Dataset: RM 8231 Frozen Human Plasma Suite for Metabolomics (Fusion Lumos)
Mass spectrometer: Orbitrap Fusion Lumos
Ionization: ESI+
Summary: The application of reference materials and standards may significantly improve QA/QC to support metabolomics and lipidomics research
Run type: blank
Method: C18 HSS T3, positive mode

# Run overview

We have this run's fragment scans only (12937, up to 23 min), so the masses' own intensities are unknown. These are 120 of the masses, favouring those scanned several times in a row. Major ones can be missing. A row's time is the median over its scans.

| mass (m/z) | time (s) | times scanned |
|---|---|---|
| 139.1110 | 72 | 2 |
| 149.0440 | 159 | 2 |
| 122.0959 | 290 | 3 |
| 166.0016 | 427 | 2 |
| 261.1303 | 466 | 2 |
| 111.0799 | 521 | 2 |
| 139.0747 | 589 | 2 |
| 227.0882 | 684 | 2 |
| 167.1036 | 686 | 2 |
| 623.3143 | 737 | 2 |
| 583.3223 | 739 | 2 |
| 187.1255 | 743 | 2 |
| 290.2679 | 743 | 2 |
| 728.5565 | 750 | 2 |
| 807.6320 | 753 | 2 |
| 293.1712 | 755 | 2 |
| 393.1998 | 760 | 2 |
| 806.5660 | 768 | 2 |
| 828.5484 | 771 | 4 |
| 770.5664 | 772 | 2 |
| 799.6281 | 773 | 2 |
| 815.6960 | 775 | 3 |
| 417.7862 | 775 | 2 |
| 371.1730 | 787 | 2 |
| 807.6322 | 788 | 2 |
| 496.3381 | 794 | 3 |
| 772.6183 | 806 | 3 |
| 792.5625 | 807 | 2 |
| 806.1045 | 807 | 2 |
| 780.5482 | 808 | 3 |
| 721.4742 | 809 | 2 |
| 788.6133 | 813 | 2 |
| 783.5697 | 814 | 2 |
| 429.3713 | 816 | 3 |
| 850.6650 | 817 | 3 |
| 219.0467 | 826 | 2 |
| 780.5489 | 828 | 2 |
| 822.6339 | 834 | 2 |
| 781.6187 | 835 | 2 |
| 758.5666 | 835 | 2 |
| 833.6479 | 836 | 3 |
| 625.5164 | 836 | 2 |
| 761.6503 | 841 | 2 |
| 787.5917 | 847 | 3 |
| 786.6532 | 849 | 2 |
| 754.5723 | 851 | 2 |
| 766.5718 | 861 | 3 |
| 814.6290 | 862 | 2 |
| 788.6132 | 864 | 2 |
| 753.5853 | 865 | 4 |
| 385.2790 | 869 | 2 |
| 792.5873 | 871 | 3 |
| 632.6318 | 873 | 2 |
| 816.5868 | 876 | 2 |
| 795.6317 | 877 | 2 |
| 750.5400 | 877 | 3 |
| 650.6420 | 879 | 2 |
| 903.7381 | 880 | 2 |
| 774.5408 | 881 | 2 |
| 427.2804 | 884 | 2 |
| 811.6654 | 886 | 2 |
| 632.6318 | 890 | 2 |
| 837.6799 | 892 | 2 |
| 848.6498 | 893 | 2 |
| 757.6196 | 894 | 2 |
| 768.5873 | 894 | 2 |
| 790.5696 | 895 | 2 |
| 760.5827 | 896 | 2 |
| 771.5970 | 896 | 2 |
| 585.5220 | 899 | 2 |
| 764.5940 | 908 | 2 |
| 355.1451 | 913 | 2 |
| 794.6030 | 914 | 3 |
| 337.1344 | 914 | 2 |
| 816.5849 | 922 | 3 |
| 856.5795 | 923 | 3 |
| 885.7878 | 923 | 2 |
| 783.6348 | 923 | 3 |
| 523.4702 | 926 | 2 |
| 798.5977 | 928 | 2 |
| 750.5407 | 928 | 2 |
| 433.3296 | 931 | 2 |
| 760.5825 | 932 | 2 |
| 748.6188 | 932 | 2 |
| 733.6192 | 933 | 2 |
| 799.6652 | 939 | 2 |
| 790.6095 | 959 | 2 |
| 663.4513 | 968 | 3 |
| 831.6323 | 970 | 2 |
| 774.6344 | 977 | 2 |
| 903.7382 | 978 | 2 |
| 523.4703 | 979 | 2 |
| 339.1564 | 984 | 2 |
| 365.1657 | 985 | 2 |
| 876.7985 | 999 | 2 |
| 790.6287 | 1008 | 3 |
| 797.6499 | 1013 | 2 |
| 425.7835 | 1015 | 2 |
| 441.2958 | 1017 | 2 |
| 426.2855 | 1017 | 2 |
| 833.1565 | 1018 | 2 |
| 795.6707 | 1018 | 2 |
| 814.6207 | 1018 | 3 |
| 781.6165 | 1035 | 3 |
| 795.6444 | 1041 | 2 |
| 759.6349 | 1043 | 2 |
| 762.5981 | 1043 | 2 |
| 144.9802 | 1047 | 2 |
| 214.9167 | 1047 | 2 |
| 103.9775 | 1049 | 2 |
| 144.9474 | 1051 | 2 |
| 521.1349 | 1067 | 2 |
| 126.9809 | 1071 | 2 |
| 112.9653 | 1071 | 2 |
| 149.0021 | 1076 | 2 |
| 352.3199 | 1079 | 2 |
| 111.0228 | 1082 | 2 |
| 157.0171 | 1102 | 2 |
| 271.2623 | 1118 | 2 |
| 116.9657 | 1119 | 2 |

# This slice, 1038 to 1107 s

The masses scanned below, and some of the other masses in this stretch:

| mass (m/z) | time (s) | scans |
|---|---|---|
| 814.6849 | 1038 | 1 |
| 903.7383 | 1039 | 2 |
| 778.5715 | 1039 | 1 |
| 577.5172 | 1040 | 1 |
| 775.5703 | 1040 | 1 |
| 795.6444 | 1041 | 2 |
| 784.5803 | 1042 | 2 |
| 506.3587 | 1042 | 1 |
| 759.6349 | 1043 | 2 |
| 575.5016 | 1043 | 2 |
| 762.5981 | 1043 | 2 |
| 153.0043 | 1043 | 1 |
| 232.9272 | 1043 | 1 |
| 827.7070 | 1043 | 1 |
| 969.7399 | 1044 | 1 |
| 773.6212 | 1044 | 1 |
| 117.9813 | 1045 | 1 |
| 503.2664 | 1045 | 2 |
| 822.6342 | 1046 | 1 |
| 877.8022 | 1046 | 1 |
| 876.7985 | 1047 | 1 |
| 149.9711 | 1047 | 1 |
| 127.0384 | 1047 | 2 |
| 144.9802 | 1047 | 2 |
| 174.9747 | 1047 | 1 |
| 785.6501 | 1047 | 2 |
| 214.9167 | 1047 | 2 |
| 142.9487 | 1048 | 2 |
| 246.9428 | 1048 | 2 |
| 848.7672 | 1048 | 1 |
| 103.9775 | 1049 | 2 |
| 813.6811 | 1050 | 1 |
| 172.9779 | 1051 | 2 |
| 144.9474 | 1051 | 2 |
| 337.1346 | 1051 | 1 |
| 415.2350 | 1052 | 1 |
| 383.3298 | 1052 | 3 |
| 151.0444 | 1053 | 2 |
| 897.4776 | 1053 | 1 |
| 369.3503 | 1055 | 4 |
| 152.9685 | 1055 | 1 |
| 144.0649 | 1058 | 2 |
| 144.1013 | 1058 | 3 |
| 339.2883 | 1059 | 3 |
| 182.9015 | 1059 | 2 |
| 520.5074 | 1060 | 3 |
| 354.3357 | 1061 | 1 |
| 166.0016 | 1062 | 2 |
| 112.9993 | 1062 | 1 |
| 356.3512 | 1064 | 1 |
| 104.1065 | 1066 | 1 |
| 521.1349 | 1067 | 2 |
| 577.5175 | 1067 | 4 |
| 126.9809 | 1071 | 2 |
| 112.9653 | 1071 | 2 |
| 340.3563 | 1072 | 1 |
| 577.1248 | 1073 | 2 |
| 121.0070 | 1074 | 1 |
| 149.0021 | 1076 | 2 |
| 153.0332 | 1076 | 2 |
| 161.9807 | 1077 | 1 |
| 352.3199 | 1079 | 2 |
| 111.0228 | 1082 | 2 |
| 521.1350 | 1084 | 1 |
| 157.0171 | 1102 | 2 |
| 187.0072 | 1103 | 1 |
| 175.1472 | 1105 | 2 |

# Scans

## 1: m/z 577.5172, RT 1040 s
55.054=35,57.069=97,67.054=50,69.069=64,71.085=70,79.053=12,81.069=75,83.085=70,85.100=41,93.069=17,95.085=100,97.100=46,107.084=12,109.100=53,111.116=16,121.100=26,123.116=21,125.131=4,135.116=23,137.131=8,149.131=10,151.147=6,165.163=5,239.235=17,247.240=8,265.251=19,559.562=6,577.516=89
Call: Ion formula C37H69O4+; adduct and structure open. Confidence 1.00. Likely class: Glycerolipids.
Peaks:
  55.054: C4H7+
  57.069: C4H9+
  67.054: C5H7+
  69.069: C5H9+
  71.085: C5H11+
  79.053: C6H7+
  81.069: C6H9+
  83.085: C6H11+
  85.100: C6H13+
  93.069: C7H9+
  95.085: C7H11+
  97.100: C7H13+
  107.084: C8H11+
  109.100: C8H13+
  111.116: C8H15+
  121.100: C9H13+
  123.116: C9H15+
  125.131: C9H17+
  135.116: C10H15+
  137.131: C10H17+
  149.131: C11H17+
  151.147: C11H19+
  165.163: C12H21+
  239.235: C16H31O+
  247.240: C18H31+
  265.251: C18H33O+
  577.516: precursor

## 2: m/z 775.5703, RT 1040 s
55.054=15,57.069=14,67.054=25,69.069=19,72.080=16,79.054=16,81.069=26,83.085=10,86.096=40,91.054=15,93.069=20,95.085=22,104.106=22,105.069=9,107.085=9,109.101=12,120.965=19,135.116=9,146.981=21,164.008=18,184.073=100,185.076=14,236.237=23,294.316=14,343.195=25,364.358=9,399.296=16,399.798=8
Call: Small ions: 135.116 C10H15+, 109.101 C8H13+, 107.085 C8H11+, 105.069 C8H9+, 104.106 C5H14NO+, 95.085 C7H11+, 93.069 C7H9+, 91.054 C7H7+, 86.096 C5H12N+, 83.085 C6H11+, 81.069 C6H9+, 79.054 C6H7+, 72.080 C4H10N+, 69.069 C5H9+, 67.054 C5H7+, 57.069 C4H9+, 55.054 C4H7+. Possible markers: 104.106 (choline). No formula scored well. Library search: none.

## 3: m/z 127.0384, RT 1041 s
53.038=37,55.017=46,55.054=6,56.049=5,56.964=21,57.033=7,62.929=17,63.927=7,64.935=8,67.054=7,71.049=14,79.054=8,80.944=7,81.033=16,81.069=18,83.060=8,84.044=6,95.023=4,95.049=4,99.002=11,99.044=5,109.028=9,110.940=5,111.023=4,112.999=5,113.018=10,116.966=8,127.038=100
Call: Ion formula C6H7O3+; adduct and structure open. Confidence 0.99.
Peaks:
  53.038: C4H5+
  55.017: C3H3O+
  55.054: C4H7+
  57.033: C3H5O+
  71.049: C4H7O+
  81.033: C5H5O+
  99.044: C5H7O2+
  109.028: C6H5O2+
  127.038: precursor

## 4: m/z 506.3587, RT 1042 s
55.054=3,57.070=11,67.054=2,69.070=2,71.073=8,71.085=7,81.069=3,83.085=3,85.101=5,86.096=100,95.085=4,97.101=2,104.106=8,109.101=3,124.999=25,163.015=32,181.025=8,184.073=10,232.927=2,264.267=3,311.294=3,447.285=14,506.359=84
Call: Ion formula C26H53NO6P+; adduct and structure open. Confidence 1.00. Likely class: Glycerophospholipids.
Peaks:
  57.070: C4H9+
  71.085: C5H11+
  85.101: C6H13+
  86.096: C5H12N+
  95.085: C7H11+
  104.106: C5H14NO+
  124.999: C2H6O4P+
  163.015: C5H8O4P+
  181.025: C5H10O5P+
  184.073: C5H15NO4P+
  506.359: precursor

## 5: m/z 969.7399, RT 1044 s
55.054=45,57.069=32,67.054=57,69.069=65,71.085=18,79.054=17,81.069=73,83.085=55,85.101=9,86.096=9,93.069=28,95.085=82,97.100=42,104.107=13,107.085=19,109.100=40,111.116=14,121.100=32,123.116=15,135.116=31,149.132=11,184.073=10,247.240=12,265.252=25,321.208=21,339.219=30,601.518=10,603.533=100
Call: Small ions: 135.116 C10H15+, 123.116 C9H15+, 121.100 C9H13+, 111.116 C8H15+, 109.100 C8H13+, 107.085 C8H11+, 104.107 C5H14NO+, 97.100 C7H13+, 95.085 C7H11+, 93.069 C7H9+, 86.096 C5H12N+, 85.101 C6H13+, 83.085 C6H11+, 81.069 C6H9+, 79.054 C6H7+, 71.085 C5H11+, 69.069 C5H9+, 67.054 C5H7+, 57.069 C4H9+, 55.054 C4H7+. No formula scored well. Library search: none.

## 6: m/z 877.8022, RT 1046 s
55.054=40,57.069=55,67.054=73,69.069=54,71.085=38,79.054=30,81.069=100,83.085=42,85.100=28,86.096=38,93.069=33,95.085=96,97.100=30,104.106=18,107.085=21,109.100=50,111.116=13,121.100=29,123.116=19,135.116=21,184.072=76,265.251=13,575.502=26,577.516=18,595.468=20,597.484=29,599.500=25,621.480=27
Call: Small ions: 135.116 C10H15+, 123.116 C9H15+, 121.100 C9H13+, 111.116 C8H15+, 109.100 C8H13+, 107.085 C8H11+, 104.106 C5H14NO+, 97.100 C7H13+, 95.085 C7H11+, 93.069 C7H9+, 86.096 C5H12N+, 85.100 C6H13+, 83.085 C6H11+, 81.069 C6H9+, 79.054 C6H7+, 71.085 C5H11+, 69.069 C5H9+, 67.054 C5H7+, 57.069 C4H9+, 55.054 C4H7+. Possible markers: 104.106 (choline). No formula scored well. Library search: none.

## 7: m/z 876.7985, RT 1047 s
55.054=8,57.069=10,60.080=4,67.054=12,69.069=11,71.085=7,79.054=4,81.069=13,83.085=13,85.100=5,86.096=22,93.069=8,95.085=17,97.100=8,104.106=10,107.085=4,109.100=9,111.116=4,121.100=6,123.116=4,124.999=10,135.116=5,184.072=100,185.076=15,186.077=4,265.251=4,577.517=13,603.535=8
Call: Small ions: 121.100 C9H13+, 109.100 C8H13+, 104.106 C5H14NO+, 97.100 C7H13+, 95.085 C7H11+, 93.069 C7H9+, 86.096 C5H12N+, 83.085 C6H11+, 81.069 C6H9+, 71.085 C5H11+, 69.069 C5H9+, 67.054 C5H7+, 57.069 C4H9+, 55.054 C4H7+. No formula scored well. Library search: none.

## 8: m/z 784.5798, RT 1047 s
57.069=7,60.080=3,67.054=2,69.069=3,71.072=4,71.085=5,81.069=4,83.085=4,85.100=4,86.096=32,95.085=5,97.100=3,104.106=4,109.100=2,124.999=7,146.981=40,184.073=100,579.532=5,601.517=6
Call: Ion formula C42H84NNaO8P+; adduct and structure open. Confidence 0.95. Likely class: Glycerophospholipids.
Peaks:
  57.069: C4H9+
  71.085: C5H11+
  86.096: C5H12N+
  95.085: C7H11+
  146.981: C2H5NaO4P+
  601.517: C39H69O4+

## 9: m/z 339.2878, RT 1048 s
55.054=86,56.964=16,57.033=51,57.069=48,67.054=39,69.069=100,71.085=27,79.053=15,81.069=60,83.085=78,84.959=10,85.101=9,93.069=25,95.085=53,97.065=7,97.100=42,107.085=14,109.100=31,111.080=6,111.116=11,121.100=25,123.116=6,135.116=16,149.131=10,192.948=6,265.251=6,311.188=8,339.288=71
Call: C21H39O3+; most likely C21H40O4 as [M+H-H2O]+. No structure assigned. Confidence 0.98. Likely class: Glycerolipids.
Peaks:
  55.054: C4H7+
  57.033: C3H5O+
  57.069: C4H9+
  67.054: C5H7+
  69.069: C5H9+
  71.085: C5H11+
  79.053: C6H7+
  81.069: C6H9+
  83.085: C6H11+
  85.101: C6H13+
  93.069: C7H9+
  95.085: C7H11+
  97.065: C6H9O+
  97.100: C7H13+
  107.085: C8H11+
  109.100: C8H13+
  111.080: C7H11O+
  111.116: C8H15+
  121.100: C9H13+
  123.116: C9H15+
  135.116: C10H15+
  149.131: C11H17+
  265.251: C18H33O+
  339.288: precursor

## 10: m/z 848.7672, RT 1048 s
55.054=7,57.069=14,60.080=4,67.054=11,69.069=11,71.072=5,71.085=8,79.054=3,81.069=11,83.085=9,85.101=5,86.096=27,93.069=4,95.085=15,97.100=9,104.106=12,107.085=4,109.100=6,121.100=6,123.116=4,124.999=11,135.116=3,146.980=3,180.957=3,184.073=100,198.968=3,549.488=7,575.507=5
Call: Small ions: 121.100 C9H13+, 109.100 C8H13+, 104.106 C5H14NO+, 97.100 C7H13+, 95.085 C7H11+, 86.096 C5H12N+, 83.085 C6H11+, 81.069 C6H9+, 71.085 C5H11+, 69.069 C5H9+, 67.054 C5H7+, 57.069 C4H9+, 55.054 C4H7+. No formula scored well. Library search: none.

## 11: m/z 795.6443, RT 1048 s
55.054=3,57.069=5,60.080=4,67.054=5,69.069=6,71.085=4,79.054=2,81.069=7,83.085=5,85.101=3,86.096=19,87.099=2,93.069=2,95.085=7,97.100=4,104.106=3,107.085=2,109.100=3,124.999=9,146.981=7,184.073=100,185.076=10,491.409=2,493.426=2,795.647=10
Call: Small ions: 95.085 C7H11+, 86.096 C5H12N+, 81.069 C6H9+, 69.069 C5H9+. No formula scored well. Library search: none.

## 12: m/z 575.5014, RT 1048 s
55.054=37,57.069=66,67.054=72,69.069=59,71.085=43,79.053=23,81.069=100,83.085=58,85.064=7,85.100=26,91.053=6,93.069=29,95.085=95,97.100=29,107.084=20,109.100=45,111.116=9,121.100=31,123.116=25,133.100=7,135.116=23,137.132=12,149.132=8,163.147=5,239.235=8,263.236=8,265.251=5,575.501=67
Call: Ion formula C37H67O4+; adduct and structure open. Confidence 1.00. Likely class: Glycerolipids.
Peaks:
  55.054: C4H7+
  57.069: C4H9+
  67.054: C5H7+
  69.069: C5H9+
  71.085: C5H11+
  79.053: C6H7+
  81.069: C6H9+
  83.085: C6H11+
  85.064: C5H9O+
  85.100: C6H13+
  91.053: C7H7+
  93.069: C7H9+
  95.085: C7H11+
  97.100: C7H13+
  107.084: C8H11+
  109.100: C8H13+
  111.116: C8H15+
  121.100: C9H13+
  123.116: C9H15+
  133.100: C10H13+
  135.116: C10H15+
  137.132: C10H17+
  149.132: C11H17+
  163.147: C12H19+
  239.235: C16H31O+
  263.236: C18H31O+
  265.251: C18H33O+
  575.501: precursor

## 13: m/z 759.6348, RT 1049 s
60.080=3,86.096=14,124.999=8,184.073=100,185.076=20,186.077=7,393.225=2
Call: SM 38:1;O2, C43H87N2O6P, [M+H]+; sphingomyelin by its class-specific fragments. Only the total of carbons and double bonds is known.
Peaks:
  86.096: C5H12N+
  124.999: C2H6O4P+
  184.073: C5H15NO4P+

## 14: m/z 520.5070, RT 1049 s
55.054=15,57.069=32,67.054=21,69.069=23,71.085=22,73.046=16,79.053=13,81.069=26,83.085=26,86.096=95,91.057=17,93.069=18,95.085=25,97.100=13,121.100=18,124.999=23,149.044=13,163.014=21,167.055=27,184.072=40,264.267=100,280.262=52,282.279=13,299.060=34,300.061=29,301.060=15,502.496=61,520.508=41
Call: Level 3: Cer 18:1;O2/16:0 | C34H67NO3 | [M+H-H2O]+.
Peaks:
  55.054: C4H7+
  57.069: C4H9+
  67.054: C5H7+
  69.069: C5H9+
  71.085: C5H11+
  79.053: C6H7+
  81.069: C6H9+
  83.085: C6H11+
  93.069: C7H9+
  95.085: C7H11+
  97.100: C7H13+
  121.100: C9H13+
  264.267: C18H34N+
  502.496: C34H64NO+
  520.508: precursor

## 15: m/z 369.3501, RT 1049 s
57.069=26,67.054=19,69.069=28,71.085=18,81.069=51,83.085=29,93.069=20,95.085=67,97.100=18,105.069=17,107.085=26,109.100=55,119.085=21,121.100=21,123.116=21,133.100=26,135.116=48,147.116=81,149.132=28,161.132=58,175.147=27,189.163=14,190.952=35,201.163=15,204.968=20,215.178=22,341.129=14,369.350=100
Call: Ion formula C27H45+; adduct and structure open. Confidence 1.00. Likely class: Steroids and steroid derivatives.
Peaks:
  57.069: C4H9+
  67.054: C5H7+
  69.069: C5H9+
  71.085: C5H11+
  81.069: C6H9+
  83.085: C6H11+
  93.069: C7H9+
  95.085: C7H11+
  97.100: C7H13+
  105.069: C8H9+
  107.085: C8H11+
  109.100: C8H13+
  119.085: C9H11+
  121.100: C9H13+
  123.116: C9H15+
  133.100: C10H13+
  135.116: C10H15+
  147.116: C11H15+
  149.132: C11H17+
  161.132: C12H17+
  175.147: C13H19+
  189.163: C14H21+
  201.163: C15H21+
  215.178: C16H23+
  369.350: precursor

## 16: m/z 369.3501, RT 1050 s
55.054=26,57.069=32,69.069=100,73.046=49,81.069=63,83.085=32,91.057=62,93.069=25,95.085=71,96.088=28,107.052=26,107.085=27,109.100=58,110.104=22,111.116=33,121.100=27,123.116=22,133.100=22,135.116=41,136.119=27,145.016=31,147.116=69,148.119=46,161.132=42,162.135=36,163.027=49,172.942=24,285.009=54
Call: Ion formula C27H45+; adduct and structure open. Confidence 0.99. Likely class: Steroids and steroid derivatives.
Peaks:
  55.054: C4H7+
  57.069: C4H9+
  69.069: C5H9+
  81.069: C6H9+
  83.085: C6H11+
  93.069: C7H9+
  95.085: C7H11+
  107.085: C8H11+
  109.100: C8H13+
  111.116: C8H15+
  121.100: C9H13+
  123.116: C9H15+
  133.100: C10H13+
  135.116: C10H15+
  147.116: C11H15+
  161.132: C12H17+

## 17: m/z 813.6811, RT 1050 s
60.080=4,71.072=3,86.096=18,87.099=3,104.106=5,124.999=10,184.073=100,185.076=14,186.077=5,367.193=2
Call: sphingomyelin; SM 42:2;O2; C47H93N2O6P; [M+H]+.
Peaks:
  86.096: C5H12N+
  104.106: C5H14NO+
  124.999: C2H6O4P+
  184.073: C5H15NO4P+

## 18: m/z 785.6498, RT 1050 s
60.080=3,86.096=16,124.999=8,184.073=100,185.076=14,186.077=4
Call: sphingomyelin; SM 40:2;O2; C45H89N2O6P; [M+H]+.
Peaks:
  86.096: C5H12N+
  124.999: C2H6O4P+
  184.073: C5H15NO4P+

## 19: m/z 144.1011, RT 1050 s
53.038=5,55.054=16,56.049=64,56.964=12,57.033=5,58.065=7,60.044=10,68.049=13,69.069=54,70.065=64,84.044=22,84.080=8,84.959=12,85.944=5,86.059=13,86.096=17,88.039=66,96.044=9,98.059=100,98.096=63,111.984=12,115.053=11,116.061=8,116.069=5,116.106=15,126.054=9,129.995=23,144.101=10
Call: Ion formula C7H14NO2+; adduct and structure open. May be an in-source fragment. Confidence 0.99.
Peaks:
  53.038: C4H5+
  55.054: C4H7+
  56.049: C3H6N+
  57.033: C3H5O+
  58.065: C3H8N+
  60.044: C2H6NO+
  68.049: C4H6N+
  69.069: C5H9+
  70.065: C4H8N+
  84.044: C4H6NO+
  84.080: C5H10N+
  86.059: C4H8NO+
  86.096: C5H12N+
  88.039: C3H6NO2+
  96.044: C5H6NO+
  98.059: C5H8NO+
  98.096: C6H12N+
  116.069: C5H10NO2+
  116.106: C6H14NO+
  144.101: precursor

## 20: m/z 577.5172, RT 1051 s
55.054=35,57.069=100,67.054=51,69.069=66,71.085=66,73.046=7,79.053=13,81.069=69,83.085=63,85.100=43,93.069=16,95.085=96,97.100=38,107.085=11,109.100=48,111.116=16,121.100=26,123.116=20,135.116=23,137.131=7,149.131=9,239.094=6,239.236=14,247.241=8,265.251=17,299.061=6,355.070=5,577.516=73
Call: Ion formula C37H69O4+; adduct and structure open. Confidence 1.00. Likely class: Glycerolipids.
Peaks:
  55.054: C4H7+
  57.069: C4H9+
  67.054: C5H7+
  69.069: C5H9+
  71.085: C5H11+
  79.053: C6H7+
  81.069: C6H9+
  83.085: C6H11+
  85.100: C6H13+
  93.069: C7H9+
  95.085: C7H11+
  97.100: C7H13+
  107.085: C8H11+
  109.100: C8H13+
  111.116: C8H15+
  121.100: C9H13+
  123.116: C9H15+
  135.116: C10H15+
  137.131: C10H17+
  149.131: C11H17+
  239.236: C16H31O+
  247.241: C18H31+
  265.251: C18H33O+
  577.516: precursor

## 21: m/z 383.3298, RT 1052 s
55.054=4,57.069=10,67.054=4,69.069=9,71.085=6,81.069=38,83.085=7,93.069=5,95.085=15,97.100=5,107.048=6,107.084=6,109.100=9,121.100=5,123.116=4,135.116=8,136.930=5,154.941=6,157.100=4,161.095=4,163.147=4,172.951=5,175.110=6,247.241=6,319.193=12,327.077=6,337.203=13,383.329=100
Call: Ion formula C27H43O+; adduct and structure open. Confidence 0.99. Likely class: Steroids and steroid derivatives.
Possible structures for C27H42O [M+H]+ (probability):
  3,5-cholestadien-7-one, CC(C)CCCC(C)C1CCC2C3C(=O)C=C4C=CCCC4(C)C3CCC12C: 7%
  CC(C)CCCC(C)C1CCC2C3C=CC4=CC(O)C=CC4(C)C3CCC12C: 7%
  CC(C)CCCC(C)C1CCC2C3C(C=O)=C4C=CCCC4(C)C3CCC12C: 3%
  something else: 83%
Peaks:
  55.054: C4H7+
  57.069: C4H9+
  67.054: C5H7+
  69.069: C5H9+
  71.085: C5H11+
  81.069: C6H9+
  83.085: C6H11+
  93.069: C7H9+
  95.085: C7H11+
  97.100: C7H13+
  107.048: C7H7O+
  107.084: C8H11+
  109.100: C8H13+
  121.100: C9H13+
  123.116: C9H15+
  135.116: C10H15+
  157.100: C12H13+
  161.095: C11H13O+
  163.147: C12H19+
  175.110: C12H15O+
  247.241: C18H31+
  383.329: precursor

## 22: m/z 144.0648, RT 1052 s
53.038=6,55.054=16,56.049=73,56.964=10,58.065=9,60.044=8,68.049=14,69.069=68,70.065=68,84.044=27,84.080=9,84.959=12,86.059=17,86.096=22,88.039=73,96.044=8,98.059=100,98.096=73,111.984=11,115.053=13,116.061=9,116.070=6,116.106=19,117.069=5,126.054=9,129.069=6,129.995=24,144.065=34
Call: Ion formula C6H10NO3+; adduct and structure open. Confidence 0.98.
Peaks:
  53.038: C4H5+
  55.054: C4H7+
  56.049: C3H6N+
  58.065: C3H8N+
  60.044: C2H6NO+
  68.049: C4H6N+
  69.069: C5H9+
  70.065: C4H8N+
  84.044: C4H6NO+
  86.059: C4H8NO+
  88.039: C3H6NO2+
  96.044: C5H6NO+
  98.059: C5H8NO+
  116.070: C5H10NO2+
  126.054: C6H8NO2+
  144.065: precursor

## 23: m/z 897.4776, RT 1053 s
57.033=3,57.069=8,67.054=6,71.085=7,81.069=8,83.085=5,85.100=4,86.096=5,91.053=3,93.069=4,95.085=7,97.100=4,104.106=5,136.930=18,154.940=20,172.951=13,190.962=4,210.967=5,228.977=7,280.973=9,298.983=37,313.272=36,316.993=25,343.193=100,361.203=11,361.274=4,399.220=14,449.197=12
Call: Small ions: 95.085 C7H11+, 81.069 C6H9+, 71.085 C5H11+, 67.054 C5H7+, 57.069 C4H9+. No formula scored well. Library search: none.

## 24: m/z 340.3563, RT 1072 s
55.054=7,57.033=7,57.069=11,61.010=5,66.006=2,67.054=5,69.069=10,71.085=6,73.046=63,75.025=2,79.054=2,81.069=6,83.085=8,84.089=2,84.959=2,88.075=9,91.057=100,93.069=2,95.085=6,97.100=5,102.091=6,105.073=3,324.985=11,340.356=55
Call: Tentative composition C22H46NO+. The call may need more than this one scan. Much of the strong signal is not assigned to this ion.

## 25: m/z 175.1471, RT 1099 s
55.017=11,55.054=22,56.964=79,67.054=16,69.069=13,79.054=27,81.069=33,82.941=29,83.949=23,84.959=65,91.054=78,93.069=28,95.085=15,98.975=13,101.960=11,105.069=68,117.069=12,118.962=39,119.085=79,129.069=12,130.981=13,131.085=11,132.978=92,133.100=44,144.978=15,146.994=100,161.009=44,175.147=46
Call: Ion formula C13H19+; adduct and structure open. Much of the strong signal is not assigned to this ion.

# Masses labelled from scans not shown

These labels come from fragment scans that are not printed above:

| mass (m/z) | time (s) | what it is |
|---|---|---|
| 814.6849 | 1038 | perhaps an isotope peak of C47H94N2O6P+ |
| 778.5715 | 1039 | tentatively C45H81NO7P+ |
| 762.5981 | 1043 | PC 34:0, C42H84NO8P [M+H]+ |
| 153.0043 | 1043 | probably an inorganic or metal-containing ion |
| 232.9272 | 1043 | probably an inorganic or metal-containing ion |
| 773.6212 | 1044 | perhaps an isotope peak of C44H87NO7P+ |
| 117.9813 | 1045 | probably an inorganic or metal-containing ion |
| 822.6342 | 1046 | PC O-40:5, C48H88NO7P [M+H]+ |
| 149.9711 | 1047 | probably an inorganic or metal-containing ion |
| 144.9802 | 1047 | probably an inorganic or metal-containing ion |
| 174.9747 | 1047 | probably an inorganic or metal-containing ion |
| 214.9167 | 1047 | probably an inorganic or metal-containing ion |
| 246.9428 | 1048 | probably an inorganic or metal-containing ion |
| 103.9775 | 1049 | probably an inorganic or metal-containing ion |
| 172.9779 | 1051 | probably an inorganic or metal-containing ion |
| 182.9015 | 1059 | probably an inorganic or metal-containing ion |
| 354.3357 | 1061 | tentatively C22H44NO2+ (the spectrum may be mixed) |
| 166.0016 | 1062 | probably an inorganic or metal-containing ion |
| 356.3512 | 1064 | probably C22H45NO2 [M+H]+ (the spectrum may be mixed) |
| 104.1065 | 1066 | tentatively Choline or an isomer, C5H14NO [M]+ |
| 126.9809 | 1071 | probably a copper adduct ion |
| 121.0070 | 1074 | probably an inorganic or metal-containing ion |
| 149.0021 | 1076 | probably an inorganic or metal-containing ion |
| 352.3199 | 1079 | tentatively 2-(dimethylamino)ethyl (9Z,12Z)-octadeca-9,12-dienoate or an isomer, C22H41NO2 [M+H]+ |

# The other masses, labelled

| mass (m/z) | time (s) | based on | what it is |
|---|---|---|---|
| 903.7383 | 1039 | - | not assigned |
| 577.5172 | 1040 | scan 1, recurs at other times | C37H69O4+ (perhaps background, or a peak's tail) |
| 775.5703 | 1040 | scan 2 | not assigned |
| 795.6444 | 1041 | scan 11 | not assigned |
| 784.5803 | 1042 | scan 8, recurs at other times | C42H84NNaO8P+ (perhaps background, or a peak's tail) |
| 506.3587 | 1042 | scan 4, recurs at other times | C26H53NO6P+ (perhaps background, or a peak's tail) |
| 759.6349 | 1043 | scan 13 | SM 38:1;O2, C43H87N2O6P [M+H]+ |
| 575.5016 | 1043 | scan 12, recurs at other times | C37H67O4+ (perhaps background, or a peak's tail) |
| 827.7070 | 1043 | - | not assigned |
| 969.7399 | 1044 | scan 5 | not assigned |
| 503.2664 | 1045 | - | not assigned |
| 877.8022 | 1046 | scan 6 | not assigned |
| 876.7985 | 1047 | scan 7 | not assigned |
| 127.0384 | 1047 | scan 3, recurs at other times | C6H7O3+ (perhaps background, or a peak's tail) |
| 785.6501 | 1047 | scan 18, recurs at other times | SM 40:2;O2, C45H89N2O6P [M+H]+ (perhaps background, or a peak's tail) |
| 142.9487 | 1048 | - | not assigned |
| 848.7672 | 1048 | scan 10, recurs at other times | not assigned (perhaps background, or a peak's tail) |
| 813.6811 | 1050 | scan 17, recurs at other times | SM 42:2;O2, C47H93N2O6P [M+H]+ (perhaps background, or a peak's tail) |
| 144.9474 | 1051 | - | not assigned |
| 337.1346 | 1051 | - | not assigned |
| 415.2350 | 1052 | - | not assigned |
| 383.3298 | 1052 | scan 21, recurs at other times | C27H43O+ (perhaps background, or a peak's tail) |
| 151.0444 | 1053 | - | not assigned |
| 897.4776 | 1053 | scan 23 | not assigned |
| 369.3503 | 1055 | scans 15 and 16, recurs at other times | C27H45+ (perhaps background, or a peak's tail) |
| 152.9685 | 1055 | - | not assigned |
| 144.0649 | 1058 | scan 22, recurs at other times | C6H10NO3+ (perhaps background, or a peak's tail) |
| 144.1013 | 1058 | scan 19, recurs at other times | C7H14NO2+ (perhaps background, or a peak's tail) |
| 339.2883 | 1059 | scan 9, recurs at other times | probably C21H40O4 [M+H-H2O]+ (perhaps background, or a peak's tail) |
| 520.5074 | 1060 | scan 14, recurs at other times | Cer 18:1;O2/16:0, C34H67NO3 [M+H-H2O]+ (perhaps background, or a peak's tail) |
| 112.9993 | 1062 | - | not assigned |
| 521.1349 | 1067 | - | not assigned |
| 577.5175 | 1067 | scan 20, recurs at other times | C37H69O4+ (perhaps background, or a peak's tail) |
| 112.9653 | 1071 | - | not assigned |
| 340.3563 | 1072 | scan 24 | tentatively C22H46NO+ (the spectrum may be mixed) |
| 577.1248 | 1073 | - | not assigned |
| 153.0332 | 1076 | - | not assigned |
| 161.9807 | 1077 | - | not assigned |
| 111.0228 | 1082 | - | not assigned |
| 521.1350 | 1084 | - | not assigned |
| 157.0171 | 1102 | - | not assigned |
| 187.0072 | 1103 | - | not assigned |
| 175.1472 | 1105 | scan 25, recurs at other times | probably C13H19+ (the spectrum may be mixed) (perhaps background, or a peak's tail) |